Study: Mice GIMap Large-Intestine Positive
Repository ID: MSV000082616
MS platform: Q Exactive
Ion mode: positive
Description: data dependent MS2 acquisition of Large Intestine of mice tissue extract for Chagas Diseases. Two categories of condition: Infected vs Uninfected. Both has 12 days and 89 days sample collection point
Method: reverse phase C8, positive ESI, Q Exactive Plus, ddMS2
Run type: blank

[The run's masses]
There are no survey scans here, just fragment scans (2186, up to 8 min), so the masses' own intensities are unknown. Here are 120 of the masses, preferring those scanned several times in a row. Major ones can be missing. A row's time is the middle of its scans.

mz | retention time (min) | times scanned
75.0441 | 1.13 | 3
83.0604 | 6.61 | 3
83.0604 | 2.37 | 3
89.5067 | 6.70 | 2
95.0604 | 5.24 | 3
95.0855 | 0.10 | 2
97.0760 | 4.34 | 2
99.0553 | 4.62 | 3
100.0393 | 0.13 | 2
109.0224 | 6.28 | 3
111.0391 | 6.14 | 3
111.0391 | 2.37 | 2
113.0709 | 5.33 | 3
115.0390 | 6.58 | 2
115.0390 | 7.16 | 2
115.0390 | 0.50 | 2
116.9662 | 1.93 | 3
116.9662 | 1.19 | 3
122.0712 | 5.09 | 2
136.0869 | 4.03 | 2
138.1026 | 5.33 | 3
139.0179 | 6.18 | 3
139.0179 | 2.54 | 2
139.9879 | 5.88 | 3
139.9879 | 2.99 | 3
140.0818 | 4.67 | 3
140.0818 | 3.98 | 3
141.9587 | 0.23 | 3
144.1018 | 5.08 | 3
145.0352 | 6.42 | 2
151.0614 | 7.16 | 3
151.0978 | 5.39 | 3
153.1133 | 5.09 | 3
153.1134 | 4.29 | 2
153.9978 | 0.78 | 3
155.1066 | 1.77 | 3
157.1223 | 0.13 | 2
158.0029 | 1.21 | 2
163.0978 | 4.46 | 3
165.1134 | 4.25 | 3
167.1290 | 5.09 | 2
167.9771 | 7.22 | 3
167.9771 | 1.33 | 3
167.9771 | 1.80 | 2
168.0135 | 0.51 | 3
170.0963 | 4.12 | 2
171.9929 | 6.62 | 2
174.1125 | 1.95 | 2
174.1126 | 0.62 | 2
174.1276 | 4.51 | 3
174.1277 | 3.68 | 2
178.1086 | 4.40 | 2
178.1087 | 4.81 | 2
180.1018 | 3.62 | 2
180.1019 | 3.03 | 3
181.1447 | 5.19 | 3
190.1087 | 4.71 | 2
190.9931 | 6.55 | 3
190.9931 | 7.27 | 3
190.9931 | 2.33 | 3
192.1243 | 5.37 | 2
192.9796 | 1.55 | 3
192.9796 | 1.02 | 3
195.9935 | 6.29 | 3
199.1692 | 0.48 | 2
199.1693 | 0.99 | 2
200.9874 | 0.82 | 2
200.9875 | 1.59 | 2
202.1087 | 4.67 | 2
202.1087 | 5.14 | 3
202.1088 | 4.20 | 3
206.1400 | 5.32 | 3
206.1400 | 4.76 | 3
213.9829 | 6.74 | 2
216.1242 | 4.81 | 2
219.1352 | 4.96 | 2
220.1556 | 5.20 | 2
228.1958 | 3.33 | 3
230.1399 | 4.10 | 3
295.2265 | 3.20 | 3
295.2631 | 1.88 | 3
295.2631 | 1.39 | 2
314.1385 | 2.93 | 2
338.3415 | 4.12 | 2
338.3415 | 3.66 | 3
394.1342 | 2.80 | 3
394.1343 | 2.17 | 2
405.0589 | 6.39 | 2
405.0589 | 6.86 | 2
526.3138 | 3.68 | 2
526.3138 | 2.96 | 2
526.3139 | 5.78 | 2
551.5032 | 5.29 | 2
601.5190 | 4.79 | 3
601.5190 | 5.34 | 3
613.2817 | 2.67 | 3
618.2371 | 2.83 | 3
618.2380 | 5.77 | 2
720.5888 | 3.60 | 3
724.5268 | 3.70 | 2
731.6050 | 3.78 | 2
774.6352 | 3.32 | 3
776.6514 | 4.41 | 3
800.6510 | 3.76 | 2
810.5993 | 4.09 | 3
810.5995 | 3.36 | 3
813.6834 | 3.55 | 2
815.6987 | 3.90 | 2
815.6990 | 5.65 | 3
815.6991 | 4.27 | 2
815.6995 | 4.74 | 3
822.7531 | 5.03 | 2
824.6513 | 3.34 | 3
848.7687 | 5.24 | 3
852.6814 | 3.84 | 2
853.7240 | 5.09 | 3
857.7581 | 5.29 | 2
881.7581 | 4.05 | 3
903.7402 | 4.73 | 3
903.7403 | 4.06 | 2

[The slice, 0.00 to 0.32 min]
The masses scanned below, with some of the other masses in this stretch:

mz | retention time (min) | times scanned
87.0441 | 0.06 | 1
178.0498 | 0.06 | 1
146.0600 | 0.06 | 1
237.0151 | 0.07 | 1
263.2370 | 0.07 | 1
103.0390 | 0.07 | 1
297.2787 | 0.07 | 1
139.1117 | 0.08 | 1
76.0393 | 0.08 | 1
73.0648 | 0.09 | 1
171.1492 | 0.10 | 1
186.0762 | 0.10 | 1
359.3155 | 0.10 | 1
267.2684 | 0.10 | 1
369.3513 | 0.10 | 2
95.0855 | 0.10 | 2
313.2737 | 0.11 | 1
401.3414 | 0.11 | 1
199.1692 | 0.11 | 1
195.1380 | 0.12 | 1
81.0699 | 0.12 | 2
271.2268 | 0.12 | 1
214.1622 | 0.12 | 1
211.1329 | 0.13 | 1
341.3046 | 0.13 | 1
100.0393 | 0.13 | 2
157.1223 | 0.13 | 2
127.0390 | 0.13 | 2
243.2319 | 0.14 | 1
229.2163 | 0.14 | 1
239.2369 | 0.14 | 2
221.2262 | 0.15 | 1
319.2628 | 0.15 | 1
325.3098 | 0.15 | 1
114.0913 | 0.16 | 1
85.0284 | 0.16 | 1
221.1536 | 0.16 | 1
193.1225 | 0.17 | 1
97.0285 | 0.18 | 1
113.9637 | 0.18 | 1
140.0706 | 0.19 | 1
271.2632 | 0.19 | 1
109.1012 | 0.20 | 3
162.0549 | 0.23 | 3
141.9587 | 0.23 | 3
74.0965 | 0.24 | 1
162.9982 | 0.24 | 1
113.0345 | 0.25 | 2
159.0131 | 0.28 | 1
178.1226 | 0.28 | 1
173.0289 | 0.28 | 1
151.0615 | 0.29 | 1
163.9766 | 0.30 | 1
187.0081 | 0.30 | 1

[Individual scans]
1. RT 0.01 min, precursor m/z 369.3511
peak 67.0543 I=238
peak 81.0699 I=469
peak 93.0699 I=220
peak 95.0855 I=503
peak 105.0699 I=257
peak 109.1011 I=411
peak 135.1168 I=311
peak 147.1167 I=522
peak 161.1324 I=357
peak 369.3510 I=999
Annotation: Ion formula C27H45+; adduct and structure open. Confidence 1.00. Likely class: Steroids and steroid derivatives.
Fragment ions:
- m/z 369.3510 precursor
- m/z 161.1324 C12H17+
- m/z 147.1167 C11H15+
- m/z 135.1168 C10H15+
- m/z 109.1011 C8H13+
- m/z 105.0699 C8H9+
- m/z 95.0855 C7H11+
- m/z 93.0699 C7H9+
- m/z 81.0699 C6H9+
- m/z 67.0543 C5H7+

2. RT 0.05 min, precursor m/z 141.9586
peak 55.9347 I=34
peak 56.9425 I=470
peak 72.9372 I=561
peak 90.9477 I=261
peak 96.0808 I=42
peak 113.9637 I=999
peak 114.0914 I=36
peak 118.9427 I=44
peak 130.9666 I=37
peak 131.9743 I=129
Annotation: Likely inorganic or metal-containing ion. Confidence 0.80.

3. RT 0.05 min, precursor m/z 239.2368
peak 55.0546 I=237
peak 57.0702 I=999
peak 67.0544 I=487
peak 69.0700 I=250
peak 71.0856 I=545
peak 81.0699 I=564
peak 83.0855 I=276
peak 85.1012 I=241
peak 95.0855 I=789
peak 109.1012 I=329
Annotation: Ion formula C16H31O+; adduct and structure open. Confidence 1.00.
Fragment ions:
- m/z 109.1012 C8H13+
- m/z 95.0855 C7H11+
- m/z 85.1012 C6H13+
- m/z 83.0855 C6H11+
- m/z 81.0699 C6H9+
- m/z 71.0856 C5H11+
- m/z 69.0700 C5H9+
- m/z 67.0544 C5H7+
- m/z 57.0702 C4H9+
- m/z 55.0546 C4H7+

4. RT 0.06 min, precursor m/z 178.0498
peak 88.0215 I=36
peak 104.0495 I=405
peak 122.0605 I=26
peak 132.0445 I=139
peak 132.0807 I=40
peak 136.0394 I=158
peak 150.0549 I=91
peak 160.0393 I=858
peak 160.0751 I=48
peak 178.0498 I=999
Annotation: Ion formula C9H8NO3+; adduct and structure open. Confidence 0.99.
Fragment ions:
- m/z 178.0498 precursor
- m/z 160.0393 C9H6NO2+
- m/z 150.0549 C8H8NO2+
- m/z 136.0394 C7H6NO2+
- m/z 132.0445 C8H6NO+
- m/z 104.0495 C7H6N+

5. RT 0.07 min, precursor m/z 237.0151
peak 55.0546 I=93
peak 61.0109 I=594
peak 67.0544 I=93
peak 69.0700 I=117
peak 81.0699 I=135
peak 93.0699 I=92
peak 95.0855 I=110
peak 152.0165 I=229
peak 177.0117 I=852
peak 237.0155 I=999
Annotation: Tentatively 2-(4,5-dihydro-1,3-thiazol-2-yl)-1,3-benzothiazol-6-ol, Oc1ccc2nc(C3=NCCS3)sc2c1 (C10H8N2OS2, [M+H]+). Confidence 0.51.
Possible structures for C10H8N2OS2 [M+H]+ (probability):
- 2-(4,5-dihydro-1,3-thiazol-2-yl)-1,3-benzothiazol-6-ol, Oc1ccc2nc(C3=NCCS3)sc2c1 (0.51)
- 2-(4,5-dihydro-1,3-thiazol-2-yl)-1,2-benzothiazol-3-one, O=c1c2ccccc2sn1C1=NCCS1 (0.04)
- 2-(4,5-dihydro-1,3-thiazol-2-yl)-1,3-benzothiazol-4-ol, Oc1cccc2sc(C3=NCCS3)nc12 (0.04)
- something else (0.41)
Fragment ions:
- m/z 237.0155 precursor
- m/z 177.0117 C8H5N2OS+
- m/z 152.0165 C7H6NOS+
- m/z 61.0109 C2H5S+

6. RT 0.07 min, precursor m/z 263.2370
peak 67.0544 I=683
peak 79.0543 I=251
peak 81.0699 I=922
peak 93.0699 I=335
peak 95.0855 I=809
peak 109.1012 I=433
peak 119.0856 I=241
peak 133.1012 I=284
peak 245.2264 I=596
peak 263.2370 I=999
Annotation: Ion formula C18H31O+; adduct and structure open. Confidence 1.00.
Fragment ions:
- m/z 263.2370 precursor
- m/z 245.2264 C18H29+
- m/z 133.1012 C10H13+
- m/z 119.0856 C9H11+
- m/z 109.1012 C8H13+
- m/z 95.0855 C7H11+
- m/z 93.0699 C7H9+
- m/z 81.0699 C6H9+
- m/z 79.0543 C6H7+
- m/z 67.0544 C5H7+

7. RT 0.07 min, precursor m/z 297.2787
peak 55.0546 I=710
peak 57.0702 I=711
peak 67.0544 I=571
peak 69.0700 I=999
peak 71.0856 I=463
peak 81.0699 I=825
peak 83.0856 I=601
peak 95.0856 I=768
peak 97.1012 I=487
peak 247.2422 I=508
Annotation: A weak lead: FA 18:1 methyl ester, C19H36O2, [M+H]+. Confidence 0.64.
Fragment ions:
- m/z 247.2422 C18H31+
- m/z 97.1012 C7H13+
- m/z 95.0856 C7H11+
- m/z 83.0856 C6H11+
- m/z 81.0699 C6H9+
- m/z 71.0856 C5H11+
- m/z 69.0700 C5H9+
- m/z 67.0544 C5H7+
- m/z 57.0702 C4H9+
- m/z 55.0546 C4H7+

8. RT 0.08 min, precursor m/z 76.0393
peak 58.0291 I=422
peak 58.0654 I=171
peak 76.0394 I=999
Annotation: Likely formula C2H5NO2 ([M+H]+, ion C2H6NO2+). Confidence 0.98. Likely class: Carboxylic acids and derivatives.
Possible structures for C2H5NO2 [M+H]+ (probability):
- Glycine, NCC(=O)O (0.42)
- 2-hydroxyacetamide, NC(=O)CO (0.03)
- something else (0.55)
Fragment ions:
- m/z 76.0394 precursor
- m/z 58.0291 C2H4NO+

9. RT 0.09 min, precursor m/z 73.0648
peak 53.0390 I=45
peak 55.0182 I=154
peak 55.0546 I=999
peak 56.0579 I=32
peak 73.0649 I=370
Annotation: Likely formula C4H8O ([M+H]+, ion C4H9O+). Confidence 0.92.
Possible structures for C4H8O [M+H]+ (probability):
- Tetrahydrofuran, C1CCOC1 (0.34)
- Butanone, CCC(C)=O (0.08)
- 2-methylpropanal, CC(C)C=O (0.06)
- Cyclobutanol, OC1CCC1 (0.03)
- something else (0.49)
Fragment ions:
- m/z 73.0649 precursor
- m/z 55.0546 C4H7+

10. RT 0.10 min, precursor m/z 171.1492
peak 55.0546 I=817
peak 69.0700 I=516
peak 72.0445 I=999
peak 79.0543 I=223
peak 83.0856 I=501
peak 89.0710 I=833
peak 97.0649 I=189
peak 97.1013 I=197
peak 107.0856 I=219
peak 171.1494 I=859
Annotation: Likely formula C9H18N2O ([M+H]+, ion C9H19N2O+). Confidence 0.77.
Possible structures for C9H18N2O [M+H]+ (probability):
- 3-Cyclohexyl-1,1-dimethylurea, CN(C)C(=O)NC1CCCCC1 (0.24)
- something else (0.76)
Fragment ions:
- m/z 171.1494 precursor
- m/z 107.0856 C8H11+
- m/z 97.1013 C7H13+
- m/z 97.0649 C6H9O+
- m/z 89.0710 C3H9N2O+
- m/z 83.0856 C6H11+
- m/z 79.0543 C6H7+
- m/z 72.0445 C3H6NO+
- m/z 69.0700 C5H9+
- m/z 55.0546 C4H7+

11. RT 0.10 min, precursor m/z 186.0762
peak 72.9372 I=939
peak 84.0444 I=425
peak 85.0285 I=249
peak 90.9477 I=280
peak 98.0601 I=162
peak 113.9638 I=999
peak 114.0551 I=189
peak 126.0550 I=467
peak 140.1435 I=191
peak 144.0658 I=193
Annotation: Ion formula C8H12NO4+; adduct and structure open. Much of the strong signal is not assigned to this ion.

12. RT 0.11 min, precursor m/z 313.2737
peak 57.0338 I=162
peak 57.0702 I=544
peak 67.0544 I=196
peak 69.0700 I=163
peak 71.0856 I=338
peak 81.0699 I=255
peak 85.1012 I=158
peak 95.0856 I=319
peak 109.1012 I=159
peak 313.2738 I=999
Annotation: Ion formula C19H37O3+; adduct and structure open. Confidence 1.00.
Fragment ions:
- m/z 313.2738 precursor
- m/z 109.1012 C8H13+
- m/z 95.0856 C7H11+
- m/z 85.1012 C6H13+
- m/z 81.0699 C6H9+
- m/z 71.0856 C5H11+
- m/z 69.0700 C5H9+
- m/z 67.0544 C5H7+
- m/z 57.0702 C4H9+
- m/z 57.0338 C3H5O+

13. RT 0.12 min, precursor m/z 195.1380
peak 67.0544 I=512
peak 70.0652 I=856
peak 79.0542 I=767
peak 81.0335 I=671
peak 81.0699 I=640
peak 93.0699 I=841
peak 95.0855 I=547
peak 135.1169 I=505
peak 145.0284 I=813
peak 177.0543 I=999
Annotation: Mass differences fit C2H4O2 to 135.1169. Fragments with one fitting formula: 135.1169 C10H15+, 95.0855 C7H11+, 93.0699 C7H9+, 81.0699 C6H9+, 81.0335 C5H5O+, 79.0542 C6H7+, 67.0544 C5H7+. Formula: undetermined. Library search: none.

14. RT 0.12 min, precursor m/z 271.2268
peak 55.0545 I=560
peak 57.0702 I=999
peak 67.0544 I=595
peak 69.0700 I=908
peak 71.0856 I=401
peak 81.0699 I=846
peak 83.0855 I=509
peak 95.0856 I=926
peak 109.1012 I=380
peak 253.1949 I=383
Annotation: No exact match. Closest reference: FA 18:2;O ([M+H]+ 297.2424), shifted by -26.0157 (-C2H2). That gives C16H30O3 ([M+H]+). Reads as C2H2 fewer. The formula is firmer than the structure.
Fragment ions:
- m/z 109.1012 C8H13+
- m/z 95.0856 C7H11+
- m/z 83.0855 C6H11+
- m/z 81.0699 C6H9+
- m/z 71.0856 C5H11+
- m/z 69.0700 C5H9+
- m/z 67.0544 C5H7+
- m/z 57.0702 C4H9+
- m/z 55.0545 C4H7+

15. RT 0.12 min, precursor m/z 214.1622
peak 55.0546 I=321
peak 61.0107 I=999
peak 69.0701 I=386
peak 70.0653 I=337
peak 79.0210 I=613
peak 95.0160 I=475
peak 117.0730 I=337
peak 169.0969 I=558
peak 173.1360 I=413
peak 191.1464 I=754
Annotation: Best ion formula, uncertain: C12H24NS+. This spectrum alone may not be enough to confirm it.

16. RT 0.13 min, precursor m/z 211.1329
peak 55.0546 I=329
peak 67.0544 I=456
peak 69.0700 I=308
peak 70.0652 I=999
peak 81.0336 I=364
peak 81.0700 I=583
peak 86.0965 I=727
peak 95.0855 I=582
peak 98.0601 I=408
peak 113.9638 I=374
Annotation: Fragments with one fitting formula: 95.0855 C7H11+, 86.0965 C5H12N+, 81.0700 C6H9+, 81.0336 C5H5O+, 69.0700 C5H9+, 67.0544 C5H7+, 55.0546 C4H7+. Commonly read as 86.0965 (leucine or isoleucine immonium), though other structures fit. Formula: undetermined. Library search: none.

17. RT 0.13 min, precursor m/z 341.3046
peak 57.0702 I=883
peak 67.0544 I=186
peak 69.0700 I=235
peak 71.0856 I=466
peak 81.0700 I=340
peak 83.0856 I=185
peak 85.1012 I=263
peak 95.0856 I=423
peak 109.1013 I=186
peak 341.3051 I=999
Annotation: Ion formula C21H41O3+; adduct and structure open. Confidence 1.00. Likely class: Glycerolipids.
Fragment ions:
- m/z 341.3051 precursor
- m/z 109.1013 C8H13+
- m/z 95.0856 C7H11+
- m/z 85.1012 C6H13+
- m/z 83.0856 C6H11+
- m/z 81.0700 C6H9+
- m/z 71.0856 C5H11+
- m/z 69.0700 C5H9+
- m/z 67.0544 C5H7+
- m/z 57.0702 C4H9+

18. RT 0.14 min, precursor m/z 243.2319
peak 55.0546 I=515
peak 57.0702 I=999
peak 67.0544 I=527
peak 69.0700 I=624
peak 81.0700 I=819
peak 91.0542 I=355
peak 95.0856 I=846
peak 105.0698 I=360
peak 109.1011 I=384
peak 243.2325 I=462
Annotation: Fragments with one fitting formula: 69.0700 C5H9+, 57.0702 C4H9+, 55.0546 C4H7+. Formula: undetermined. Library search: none.

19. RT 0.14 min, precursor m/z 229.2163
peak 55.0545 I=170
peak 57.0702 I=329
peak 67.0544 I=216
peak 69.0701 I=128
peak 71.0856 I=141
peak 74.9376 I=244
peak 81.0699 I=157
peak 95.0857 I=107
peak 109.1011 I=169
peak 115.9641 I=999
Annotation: Ion formula C14H29O2+; adduct and structure open. Confidence 1.00.
Fragment ions:
- m/z 109.1011 C8H13+
- m/z 95.0857 C7H11+
- m/z 81.0699 C6H9+
- m/z 71.0856 C5H11+
- m/z 69.0701 C5H9+
- m/z 67.0544 C5H7+
- m/z 57.0702 C4H9+
- m/z 55.0545 C4H7+

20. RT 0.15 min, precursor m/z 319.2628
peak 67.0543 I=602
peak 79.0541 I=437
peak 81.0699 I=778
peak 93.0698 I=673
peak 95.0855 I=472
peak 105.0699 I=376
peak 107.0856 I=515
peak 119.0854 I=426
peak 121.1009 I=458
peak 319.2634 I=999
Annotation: A weak lead: FA 20:3;O methyl ester, C21H36O3, [M+H-H2O]+. Confidence 0.73.
Fragment ions:
- m/z 319.2634 precursor
- m/z 121.1009 C9H13+
- m/z 119.0854 C9H11+
- m/z 107.0856 C8H11+
- m/z 105.0699 C8H9+
- m/z 95.0855 C7H11+
- m/z 93.0698 C7H9+
- m/z 81.0699 C6H9+
- m/z 79.0541 C6H7+
- m/z 67.0543 C5H7+

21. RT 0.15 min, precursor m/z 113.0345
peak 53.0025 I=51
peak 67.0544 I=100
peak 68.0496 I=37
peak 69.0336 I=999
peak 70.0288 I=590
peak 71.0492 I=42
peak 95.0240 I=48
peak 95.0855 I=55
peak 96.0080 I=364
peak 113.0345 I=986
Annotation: Ion formula C4H5N2O2+; adduct and structure open.

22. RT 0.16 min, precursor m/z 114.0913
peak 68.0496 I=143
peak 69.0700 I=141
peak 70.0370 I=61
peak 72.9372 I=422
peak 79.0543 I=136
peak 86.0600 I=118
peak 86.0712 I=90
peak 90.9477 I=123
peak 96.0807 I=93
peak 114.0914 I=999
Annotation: Tentatively Caprolactam, OC1=NCCCCC1 (C6H11NO, [M+H]+). Confidence 0.68.
Possible structures (probability):
- Caprolactam, OC1=NCCCCC1 as [M+H]+ (0.68)
- Aminocaproic acid, NCCCCCC(=O)O as [M+H-H2O]+ (0.04)
- something else (0.28)
Fragment ions:
- m/z 114.0914 precursor
- m/z 96.0807 C6H10N+
- m/z 86.0600 C4H8NO+
- m/z 79.0543 C6H7+
- m/z 69.0700 C5H9+
- m/z 68.0496 C4H6N+

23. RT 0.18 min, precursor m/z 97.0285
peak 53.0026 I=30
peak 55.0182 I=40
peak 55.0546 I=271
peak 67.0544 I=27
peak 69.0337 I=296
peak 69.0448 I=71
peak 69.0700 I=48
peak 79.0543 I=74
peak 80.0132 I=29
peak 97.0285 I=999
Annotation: Likely formula C5H4O2 ([M+H]+, ion C5H5O2+).

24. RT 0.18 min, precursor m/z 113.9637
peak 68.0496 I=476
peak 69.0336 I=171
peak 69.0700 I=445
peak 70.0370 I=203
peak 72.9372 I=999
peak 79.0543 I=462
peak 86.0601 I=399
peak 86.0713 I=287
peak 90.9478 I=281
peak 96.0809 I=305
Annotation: Probably not a sample metabolite as such: iron adduct ion, FeC2H4NO+. Confidence 0.97.

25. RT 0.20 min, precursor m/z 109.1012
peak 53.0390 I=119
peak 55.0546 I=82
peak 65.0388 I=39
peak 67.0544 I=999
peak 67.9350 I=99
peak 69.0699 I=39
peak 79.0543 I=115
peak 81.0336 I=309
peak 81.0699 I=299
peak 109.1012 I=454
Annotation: Ion formula C8H13+; adduct and structure open. May be an in-source fragment. Confidence 1.00.
Fragment ions:
- m/z 109.1012 precursor
- m/z 81.0699 C6H9+
- m/z 79.0543 C6H7+
- m/z 67.0544 C5H7+
- m/z 55.0546 C4H7+
- m/z 53.0390 C4H5+

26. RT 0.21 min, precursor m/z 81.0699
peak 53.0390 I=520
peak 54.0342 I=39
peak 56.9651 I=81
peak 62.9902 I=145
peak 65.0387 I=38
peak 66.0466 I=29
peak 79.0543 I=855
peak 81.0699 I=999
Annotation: Ion formula C6H9+; adduct and structure open.

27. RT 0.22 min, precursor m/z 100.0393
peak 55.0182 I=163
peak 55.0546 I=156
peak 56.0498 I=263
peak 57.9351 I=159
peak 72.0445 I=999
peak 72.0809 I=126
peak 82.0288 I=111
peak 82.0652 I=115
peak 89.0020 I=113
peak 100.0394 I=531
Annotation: Tentatively Succinimide, O=C1CCC(=O)N1 (C4H5NO2, [M+H]+). Confidence 0.54.
Possible structures for C4H5NO2 [M+H]+ (probability):
- Succinimide, O=C1CCC(=O)N1 (0.54)
- 5-iminooxolan-2-one, N=C1CCC(=O)O1 (0.12)
- something else (0.34)
Fragment ions:
- m/z 100.0394 precursor
- m/z 82.0288 C4H4NO+
- m/z 72.0445 C3H6NO+
- m/z 56.0498 C3H6N+
- m/z 55.0182 C3H3O+

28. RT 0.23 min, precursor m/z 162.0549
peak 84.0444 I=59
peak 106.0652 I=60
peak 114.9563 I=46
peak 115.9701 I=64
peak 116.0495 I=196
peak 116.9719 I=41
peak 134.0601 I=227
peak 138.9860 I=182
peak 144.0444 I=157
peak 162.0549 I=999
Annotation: Ion formula C9H8NO2+; adduct and structure open. Confidence 0.99.
Possible structures for C9H7NO2 [M+H]+ (probability):
- 7-Methylisatin, Cc1cccc2c1NC(=O)C2=O (0.05)
- Quinoline-4,8-diol, Oc1ccnc2c(O)cccc12 (0.05)
- 3-hydroxy-1H-quinolin-2-one, O=c1[nH]c2ccccc2cc1O (0.03)
- quinoline-2,6-diol, Oc1ccc2nc(O)ccc2c1 (0.03)
- something else (0.84)
Fragment ions:
- m/z 162.0549 precursor
- m/z 144.0444 C9H6NO+
- m/z 134.0601 C8H8NO+
- m/z 116.0495 C8H6N+
- m/z 106.0652 C7H8N+

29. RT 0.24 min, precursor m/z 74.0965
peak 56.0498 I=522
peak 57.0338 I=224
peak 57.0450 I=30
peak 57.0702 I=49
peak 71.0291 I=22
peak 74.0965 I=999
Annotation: Best ion formula, uncertain: C4H12N+.

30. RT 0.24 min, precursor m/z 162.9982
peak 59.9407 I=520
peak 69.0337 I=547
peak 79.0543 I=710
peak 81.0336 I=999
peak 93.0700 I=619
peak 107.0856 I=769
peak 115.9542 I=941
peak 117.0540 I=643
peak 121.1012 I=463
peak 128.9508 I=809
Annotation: Likely inorganic or metal-containing ion. This scan alone may not settle the call. Confidence 0.78.

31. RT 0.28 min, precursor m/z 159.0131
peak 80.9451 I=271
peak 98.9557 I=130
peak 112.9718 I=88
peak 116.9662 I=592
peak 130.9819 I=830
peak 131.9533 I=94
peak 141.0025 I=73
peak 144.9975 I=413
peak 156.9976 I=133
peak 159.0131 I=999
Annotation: Likely inorganic or metal-containing ion. Confidence 0.80.

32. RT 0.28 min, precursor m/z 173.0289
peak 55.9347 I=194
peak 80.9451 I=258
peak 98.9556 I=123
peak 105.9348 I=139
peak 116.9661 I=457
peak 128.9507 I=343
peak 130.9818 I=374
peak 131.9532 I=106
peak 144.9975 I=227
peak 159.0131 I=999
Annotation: Likely inorganic or metal-containing ion. Confidence 0.80.

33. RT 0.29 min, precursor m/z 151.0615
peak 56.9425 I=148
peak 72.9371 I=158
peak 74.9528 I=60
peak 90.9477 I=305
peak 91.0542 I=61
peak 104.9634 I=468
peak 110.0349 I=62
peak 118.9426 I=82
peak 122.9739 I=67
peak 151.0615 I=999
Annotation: Best ion formula, uncertain: C6H7N4O+. This scan alone may not settle the call. Much of the strong signal is not assigned to this ion.

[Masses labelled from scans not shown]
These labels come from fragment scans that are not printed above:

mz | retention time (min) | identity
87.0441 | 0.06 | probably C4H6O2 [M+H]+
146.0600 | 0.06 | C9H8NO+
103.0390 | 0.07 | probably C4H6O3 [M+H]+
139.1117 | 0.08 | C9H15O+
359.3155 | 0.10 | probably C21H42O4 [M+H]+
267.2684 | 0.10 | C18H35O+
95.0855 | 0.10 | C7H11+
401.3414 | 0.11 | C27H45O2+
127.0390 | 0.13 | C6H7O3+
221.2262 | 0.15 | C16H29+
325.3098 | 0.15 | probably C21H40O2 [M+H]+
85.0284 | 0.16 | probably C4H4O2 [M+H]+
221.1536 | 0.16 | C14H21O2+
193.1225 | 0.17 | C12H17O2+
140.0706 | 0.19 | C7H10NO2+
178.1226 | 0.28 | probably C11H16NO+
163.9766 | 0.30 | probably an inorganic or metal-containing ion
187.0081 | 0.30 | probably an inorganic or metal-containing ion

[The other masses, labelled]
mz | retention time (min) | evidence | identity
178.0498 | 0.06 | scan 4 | C9H8NO3+
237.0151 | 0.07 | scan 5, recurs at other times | tentatively 2-(4,5-dihydro-1,3-thiazol-2-yl)-1,3-benzothiazol-6-ol, C10H8N2OS2 [M+H]+ (perhaps background, or a peak's tail)
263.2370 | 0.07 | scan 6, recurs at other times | C18H31O+ (perhaps background, or a peak's tail)
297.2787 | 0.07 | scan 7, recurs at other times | tentatively FA 18:1 methyl ester, C19H36O2 [M+H]+ (perhaps background, or a peak's tail)
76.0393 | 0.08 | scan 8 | probably C2H5NO2 [M+H]+
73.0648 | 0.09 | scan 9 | probably C4H8O [M+H]+
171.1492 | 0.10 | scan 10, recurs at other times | probably C9H18N2O [M+H]+ (perhaps background, or a peak's tail)
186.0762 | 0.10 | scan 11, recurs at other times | probably C8H12NO4+ (the spectrum may be mixed) (perhaps background, or a peak's tail)
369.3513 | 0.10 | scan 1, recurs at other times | C27H45+ (perhaps background, or a peak's tail)
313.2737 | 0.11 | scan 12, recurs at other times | C19H37O3+ (perhaps background, or a peak's tail)
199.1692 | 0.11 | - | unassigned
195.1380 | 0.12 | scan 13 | unassigned
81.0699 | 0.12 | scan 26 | probably C6H9+
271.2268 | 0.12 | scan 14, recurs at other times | probably C16H30O3 [M+H]+ (perhaps background, or a peak's tail)
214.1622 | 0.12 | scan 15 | tentatively C12H24NS+
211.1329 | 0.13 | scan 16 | unassigned
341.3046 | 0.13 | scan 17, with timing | probably [M+H-H2O]+ of the molecule that gives 359.3155 (C21H42O4)
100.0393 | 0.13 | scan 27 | tentatively Succinimide, C4H5NO2 [M+H]+
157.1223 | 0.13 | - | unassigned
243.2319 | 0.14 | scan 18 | unassigned
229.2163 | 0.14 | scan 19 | C14H29O2+
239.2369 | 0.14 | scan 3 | C16H31O+
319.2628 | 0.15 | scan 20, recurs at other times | tentatively FA 20:3;O methyl ester, C21H36O3 [M+H-H2O]+ (perhaps background, or a peak's tail)
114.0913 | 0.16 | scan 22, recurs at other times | tentatively Caprolactam, C6H11NO [M+H]+, usually a lab contaminant (perhaps background, or a peak's tail)
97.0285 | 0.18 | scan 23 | probably C5H4O2 [M+H]+
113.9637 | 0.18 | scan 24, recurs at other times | probably an iron adduct ion (perhaps background, or a peak's tail)
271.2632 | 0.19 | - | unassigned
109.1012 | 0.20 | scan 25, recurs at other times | C8H13+ (perhaps background, or a peak's tail)
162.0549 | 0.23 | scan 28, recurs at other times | C9H8NO2+ (perhaps background, or a peak's tail)
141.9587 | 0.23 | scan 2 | probably an inorganic or metal-containing ion
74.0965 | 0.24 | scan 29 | tentatively C4H12N+
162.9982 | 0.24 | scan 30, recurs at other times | probably an inorganic or metal-containing ion (perhaps background, or a peak's tail)
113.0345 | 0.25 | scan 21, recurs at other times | probably C4H5N2O2+ (perhaps background, or a peak's tail)
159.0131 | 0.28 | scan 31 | probably an inorganic or metal-containing ion
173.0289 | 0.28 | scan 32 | probably an inorganic or metal-containing ion
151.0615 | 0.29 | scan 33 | tentatively C6H7N4O+ (the spectrum may be mixed)

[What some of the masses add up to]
- At 0.10 min, 2 masses probably come from one molecule, C21H42O4: 359.3155 [M+H]+ and 341.3046 [M+H-H2O]+.